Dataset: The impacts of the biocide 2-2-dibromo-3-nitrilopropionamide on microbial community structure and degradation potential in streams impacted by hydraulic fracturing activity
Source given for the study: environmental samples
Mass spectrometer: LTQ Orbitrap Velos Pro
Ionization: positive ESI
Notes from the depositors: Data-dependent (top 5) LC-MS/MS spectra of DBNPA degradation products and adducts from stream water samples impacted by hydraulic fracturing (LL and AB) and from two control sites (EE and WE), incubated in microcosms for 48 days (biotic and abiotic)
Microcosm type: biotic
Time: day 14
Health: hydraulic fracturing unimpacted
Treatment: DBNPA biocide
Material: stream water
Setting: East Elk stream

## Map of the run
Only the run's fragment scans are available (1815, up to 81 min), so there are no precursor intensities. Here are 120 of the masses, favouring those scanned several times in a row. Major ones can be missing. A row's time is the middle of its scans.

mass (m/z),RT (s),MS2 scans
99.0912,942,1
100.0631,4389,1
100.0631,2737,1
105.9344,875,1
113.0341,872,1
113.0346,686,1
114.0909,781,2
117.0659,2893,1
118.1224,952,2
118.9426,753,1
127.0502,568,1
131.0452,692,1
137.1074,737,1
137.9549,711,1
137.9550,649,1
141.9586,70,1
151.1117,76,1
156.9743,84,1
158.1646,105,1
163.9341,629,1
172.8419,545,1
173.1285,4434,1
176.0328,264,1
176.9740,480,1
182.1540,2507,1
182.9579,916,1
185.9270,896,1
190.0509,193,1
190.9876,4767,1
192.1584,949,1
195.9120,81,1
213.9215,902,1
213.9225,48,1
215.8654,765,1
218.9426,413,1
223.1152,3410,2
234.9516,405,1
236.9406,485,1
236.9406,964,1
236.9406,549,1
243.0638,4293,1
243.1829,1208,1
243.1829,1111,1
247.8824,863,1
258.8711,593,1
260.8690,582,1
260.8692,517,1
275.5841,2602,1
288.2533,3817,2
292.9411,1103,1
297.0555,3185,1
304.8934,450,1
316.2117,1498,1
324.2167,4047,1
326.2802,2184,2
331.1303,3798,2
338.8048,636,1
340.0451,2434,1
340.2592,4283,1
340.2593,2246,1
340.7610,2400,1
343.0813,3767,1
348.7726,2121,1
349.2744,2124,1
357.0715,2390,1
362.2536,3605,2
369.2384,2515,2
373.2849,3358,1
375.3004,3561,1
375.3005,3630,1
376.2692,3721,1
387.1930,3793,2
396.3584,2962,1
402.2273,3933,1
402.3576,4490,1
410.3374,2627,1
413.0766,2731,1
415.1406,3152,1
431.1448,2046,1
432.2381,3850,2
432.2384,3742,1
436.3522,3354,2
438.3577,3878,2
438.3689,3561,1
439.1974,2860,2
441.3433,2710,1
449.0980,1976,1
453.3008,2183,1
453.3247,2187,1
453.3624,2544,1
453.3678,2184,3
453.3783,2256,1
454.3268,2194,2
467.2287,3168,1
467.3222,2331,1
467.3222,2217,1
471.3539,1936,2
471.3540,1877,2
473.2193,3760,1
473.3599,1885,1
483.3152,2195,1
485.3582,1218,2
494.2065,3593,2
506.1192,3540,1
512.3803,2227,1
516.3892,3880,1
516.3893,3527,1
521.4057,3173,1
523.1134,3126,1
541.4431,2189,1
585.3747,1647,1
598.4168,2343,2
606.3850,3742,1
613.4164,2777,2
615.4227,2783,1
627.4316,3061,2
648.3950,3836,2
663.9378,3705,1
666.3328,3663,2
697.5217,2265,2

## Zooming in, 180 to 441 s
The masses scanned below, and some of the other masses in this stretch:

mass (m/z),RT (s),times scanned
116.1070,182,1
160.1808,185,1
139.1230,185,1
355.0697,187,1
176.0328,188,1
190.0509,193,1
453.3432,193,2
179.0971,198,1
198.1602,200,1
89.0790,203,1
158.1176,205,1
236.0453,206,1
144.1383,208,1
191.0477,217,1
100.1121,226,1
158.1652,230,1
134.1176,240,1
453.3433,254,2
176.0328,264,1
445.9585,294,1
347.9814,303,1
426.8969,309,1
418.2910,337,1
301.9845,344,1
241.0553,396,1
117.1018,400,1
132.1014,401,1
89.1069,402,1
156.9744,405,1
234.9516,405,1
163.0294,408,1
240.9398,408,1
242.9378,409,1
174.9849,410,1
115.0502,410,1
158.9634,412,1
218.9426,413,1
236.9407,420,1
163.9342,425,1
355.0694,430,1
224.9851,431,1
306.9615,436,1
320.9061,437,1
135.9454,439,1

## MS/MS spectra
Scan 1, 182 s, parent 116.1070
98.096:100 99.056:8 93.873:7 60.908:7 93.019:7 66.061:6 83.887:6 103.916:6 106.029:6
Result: The ion is C6H14NO+. Estimated probability 1.00.
Peak formulas, by exact mass:
  98.096: C6H12N+ loss of H2O

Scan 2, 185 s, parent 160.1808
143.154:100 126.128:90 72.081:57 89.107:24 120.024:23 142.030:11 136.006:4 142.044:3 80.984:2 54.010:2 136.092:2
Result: Ion formula probably C8H22N3+. This spectrum alone may not be enough to confirm it. Estimated probability 0.75.
Peak formulas, by exact mass:
  72.081: C4H10N+ loss of C4H12N2
  89.107: C4H13N2+ loss of C4H9N
  143.154: C8H19N2+ loss of NH3

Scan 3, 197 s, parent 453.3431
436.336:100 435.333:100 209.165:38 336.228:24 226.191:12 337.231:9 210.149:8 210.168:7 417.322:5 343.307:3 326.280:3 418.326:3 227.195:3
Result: The ion is C24H45N4O4+. Estimated probability 1.00. Likely class: Lactams.
Peak formulas, by exact mass:
  209.165: C12H21N2O+
  210.149: C12H20NO2+
  226.191: C12H24N3O+
  336.228: C18H30N3O3+ loss of C6H15NO
  417.322: C24H41N4O2+ loss of 2 H2O
  435.333: C24H43N4O3+ loss of H2O

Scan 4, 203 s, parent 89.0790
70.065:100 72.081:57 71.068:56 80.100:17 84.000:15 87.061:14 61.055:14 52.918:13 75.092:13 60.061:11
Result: Ion formula probably C4H10NO+. What was isolated is the M+1 isotope of that ion.

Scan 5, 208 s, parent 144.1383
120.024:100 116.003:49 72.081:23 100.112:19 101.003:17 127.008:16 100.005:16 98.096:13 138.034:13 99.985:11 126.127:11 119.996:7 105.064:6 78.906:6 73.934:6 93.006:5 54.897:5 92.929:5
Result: Ion C8H18NO+, likely [M+H]+ of C8H17NO; structure open. Much of the strong signal is not assigned to this ion.

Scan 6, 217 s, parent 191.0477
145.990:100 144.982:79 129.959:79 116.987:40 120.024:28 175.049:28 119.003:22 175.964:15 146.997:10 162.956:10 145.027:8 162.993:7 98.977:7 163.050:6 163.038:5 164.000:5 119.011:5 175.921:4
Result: Likely metal adduct ion. Estimated probability 0.59.

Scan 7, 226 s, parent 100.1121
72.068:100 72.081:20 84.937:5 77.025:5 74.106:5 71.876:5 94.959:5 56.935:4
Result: Losses from the precursor: C2H4 to 72.081.

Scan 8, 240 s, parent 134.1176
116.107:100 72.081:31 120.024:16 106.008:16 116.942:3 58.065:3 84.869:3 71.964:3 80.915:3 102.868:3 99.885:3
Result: Ion formula probably C6H16NO2+. This spectrum alone may not be enough to confirm it. Estimated probability 0.84.
Peak formulas, by exact mass:
  72.081: C4H10N+ loss of C2H6O2
  116.107: C6H14NO+ loss of H2O

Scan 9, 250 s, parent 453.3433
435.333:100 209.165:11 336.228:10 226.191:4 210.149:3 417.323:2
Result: Tentatively O=C1CCCCC(=O)NCCCCCCNC(=O)CCCCC(=O)NCCCCCCN1 (C24H44N4O4, [M+H]+). Estimated probability 0.64. Likely class: Lactams.
Candidates for C24H44N4O4 [M+H]+, with the chance of each:
  O=C1CCCCC(=O)NCCCCCCNC(=O)CCCCC(=O)NCCCCCCN1, p=64%
  O=C1CCCCCNC(=O)CCCCCNC(=O)CCCCCNC(=O)CCCCCN1, p=8%
  not listed, p=28%
Peak formulas, by exact mass:
  209.165: C12H21N2O+
  226.191: C12H24N3O+
  336.228: C18H30N3O3+ loss of C6H15NO
  435.333: C24H43N4O3+ loss of H2O

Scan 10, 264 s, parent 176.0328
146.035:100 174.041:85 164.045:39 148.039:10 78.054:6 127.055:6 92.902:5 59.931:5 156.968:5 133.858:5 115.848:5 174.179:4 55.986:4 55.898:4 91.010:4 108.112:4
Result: No confident match or formula.

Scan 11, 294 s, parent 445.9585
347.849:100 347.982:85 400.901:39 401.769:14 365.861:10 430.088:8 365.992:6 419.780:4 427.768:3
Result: Likely inorganic or metal-containing ion. Estimated probability 0.80.

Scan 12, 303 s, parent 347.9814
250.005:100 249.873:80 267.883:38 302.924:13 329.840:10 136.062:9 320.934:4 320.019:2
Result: Losses from the precursor: C2H7N to 302.924, H3PO4 to 250.005.

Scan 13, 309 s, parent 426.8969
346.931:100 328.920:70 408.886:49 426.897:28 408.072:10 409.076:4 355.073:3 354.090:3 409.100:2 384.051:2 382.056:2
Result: Likely inorganic or metal-containing ion. Estimated probability 0.80.

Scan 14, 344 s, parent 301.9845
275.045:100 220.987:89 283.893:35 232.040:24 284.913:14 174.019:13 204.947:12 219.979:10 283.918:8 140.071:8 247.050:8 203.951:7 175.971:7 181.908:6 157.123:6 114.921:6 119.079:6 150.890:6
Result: Likely inorganic or metal-containing ion. Estimated probability 0.80.

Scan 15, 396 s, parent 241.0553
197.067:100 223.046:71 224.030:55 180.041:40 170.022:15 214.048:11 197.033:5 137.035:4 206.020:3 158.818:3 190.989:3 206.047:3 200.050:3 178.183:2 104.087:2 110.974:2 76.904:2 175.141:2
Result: Level 4: C8H8N4O5 | [M+H]+.
Peak formulas, by exact mass:
  180.041: C7H6N3O3+ loss of CH3NO2
  197.067: C7H9N4O3+ loss of CO2
  223.046: C8H7N4O4+ loss of H2O
  224.030: C8H6N3O5+ loss of NH3

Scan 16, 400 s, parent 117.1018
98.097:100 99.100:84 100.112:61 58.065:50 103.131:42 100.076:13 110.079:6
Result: Ion C5H13N2O+, likely [M+H]+ of C5H12N2O; structure open. Much of the strong signal is not assigned to this ion.

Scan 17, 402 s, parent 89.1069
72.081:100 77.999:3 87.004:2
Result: Ion C4H13N2+, likely [M+H]+ of C4H12N2; structure open. Estimated probability 0.96.
Candidates for C4H12N2 [M+H]+, with the chance of each:
  N-Ethylethylenediamine, CCNCCN, p=10%
  Putrescine, NCCCCN, p=10%
  not listed, p=80%
Peak formulas, by exact mass:
  72.081: C4H10N+ loss of NH3

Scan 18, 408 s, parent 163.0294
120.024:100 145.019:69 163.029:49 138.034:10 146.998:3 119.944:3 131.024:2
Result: Tentative formulas, best first: C8H4FN2O+, score 0.08. Losses from the precursor: H2O to 145.019, HNCO to 120.024.

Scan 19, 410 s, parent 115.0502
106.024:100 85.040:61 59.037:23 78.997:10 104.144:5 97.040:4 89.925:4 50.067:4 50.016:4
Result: Ion C4H7N2O2+, likely [M+H]+ of C4H6N2O2; structure open.

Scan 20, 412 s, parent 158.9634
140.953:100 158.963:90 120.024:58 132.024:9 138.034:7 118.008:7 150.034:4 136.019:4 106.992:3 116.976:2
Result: Likely salt cluster ion. This scan alone may not settle the call. Estimated probability 0.77.

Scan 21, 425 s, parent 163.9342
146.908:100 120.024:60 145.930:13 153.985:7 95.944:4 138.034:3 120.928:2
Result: Ion formula probably C3H3BrNO2+. Estimated probability 0.75.
Peak formulas, by exact mass:
  146.908: C3BrO2+ loss of NH3

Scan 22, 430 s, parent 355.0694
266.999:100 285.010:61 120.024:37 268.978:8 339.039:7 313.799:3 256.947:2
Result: Likely siloxane background ion. Estimated probability 0.95.

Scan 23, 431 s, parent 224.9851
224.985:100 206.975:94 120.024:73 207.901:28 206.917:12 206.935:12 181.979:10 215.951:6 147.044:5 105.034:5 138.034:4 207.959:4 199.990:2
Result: Likely inorganic or metal-containing ion. Estimated probability 0.80.

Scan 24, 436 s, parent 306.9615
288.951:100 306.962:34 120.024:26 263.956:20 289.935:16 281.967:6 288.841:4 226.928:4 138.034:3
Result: Losses from the precursor: NH3 to 289.935, H2O to 288.951, HNCO to 263.956.

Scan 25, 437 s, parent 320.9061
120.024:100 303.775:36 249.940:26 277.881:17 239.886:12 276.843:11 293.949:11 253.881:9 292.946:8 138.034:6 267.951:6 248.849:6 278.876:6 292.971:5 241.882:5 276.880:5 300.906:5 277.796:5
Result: Likely inorganic or metal-containing ion. Estimated probability 0.80.

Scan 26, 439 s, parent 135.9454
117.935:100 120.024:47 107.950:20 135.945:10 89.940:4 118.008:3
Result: Likely inorganic or metal-containing ion. Estimated probability 0.80.

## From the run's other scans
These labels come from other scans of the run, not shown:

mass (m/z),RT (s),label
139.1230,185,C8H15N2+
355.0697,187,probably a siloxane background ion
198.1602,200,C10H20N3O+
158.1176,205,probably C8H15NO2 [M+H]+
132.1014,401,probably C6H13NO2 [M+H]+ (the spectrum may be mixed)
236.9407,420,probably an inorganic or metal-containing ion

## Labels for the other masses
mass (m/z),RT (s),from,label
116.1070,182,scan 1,C6H14NO+
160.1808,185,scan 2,tentatively C8H22N3+
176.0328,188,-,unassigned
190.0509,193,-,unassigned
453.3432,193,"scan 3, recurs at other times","C24H45N4O4+ (perhaps background, or a peak's tail)"
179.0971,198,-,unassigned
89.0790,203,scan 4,perhaps an isotope peak of C4H10NO+
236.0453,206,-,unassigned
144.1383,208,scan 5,probably C8H17NO [M+H]+ (the spectrum may be mixed)
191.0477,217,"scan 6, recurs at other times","probably a metal adduct ion (perhaps background, or a peak's tail)"
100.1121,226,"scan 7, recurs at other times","unassigned (perhaps background, or a peak's tail)"
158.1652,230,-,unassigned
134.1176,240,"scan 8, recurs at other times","tentatively C6H16NO2+ (perhaps background, or a peak's tail)"
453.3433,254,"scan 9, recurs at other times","tentatively O=C1CCCCC(=O)NCCCCCCNC(=O)CCCCC(=O)NCCCCCCN1, C24H44N4O4 [M+H]+, usually a lab contaminant (perhaps background, or a peak's tail)"
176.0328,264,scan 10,unassigned
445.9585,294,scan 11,probably an inorganic or metal-containing ion
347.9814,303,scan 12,unassigned
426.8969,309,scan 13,probably an inorganic or metal-containing ion
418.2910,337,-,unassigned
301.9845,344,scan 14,probably an inorganic or metal-containing ion
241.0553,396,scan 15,probably C8H8N4O5 [M+H]+
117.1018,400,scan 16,probably C5H12N2O [M+H]+ (the spectrum may be mixed)
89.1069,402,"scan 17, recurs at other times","probably C4H12N2 [M+H]+ (perhaps background, or a peak's tail)"
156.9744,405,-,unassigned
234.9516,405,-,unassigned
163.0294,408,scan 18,unassigned
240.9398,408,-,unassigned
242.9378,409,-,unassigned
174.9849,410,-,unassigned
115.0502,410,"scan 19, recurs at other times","probably C4H6N2O2 [M+H]+ (perhaps background, or a peak's tail)"
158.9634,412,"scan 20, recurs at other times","probably a salt cluster ion (perhaps background, or a peak's tail)"
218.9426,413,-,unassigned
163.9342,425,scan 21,tentatively C3H3BrNO2+
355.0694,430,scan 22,probably a siloxane background ion
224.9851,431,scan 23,probably an inorganic or metal-containing ion
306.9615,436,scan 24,unassigned
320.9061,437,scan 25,probably an inorganic or metal-containing ion
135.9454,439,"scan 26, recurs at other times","probably an inorganic or metal-containing ion (perhaps background, or a peak's tail)"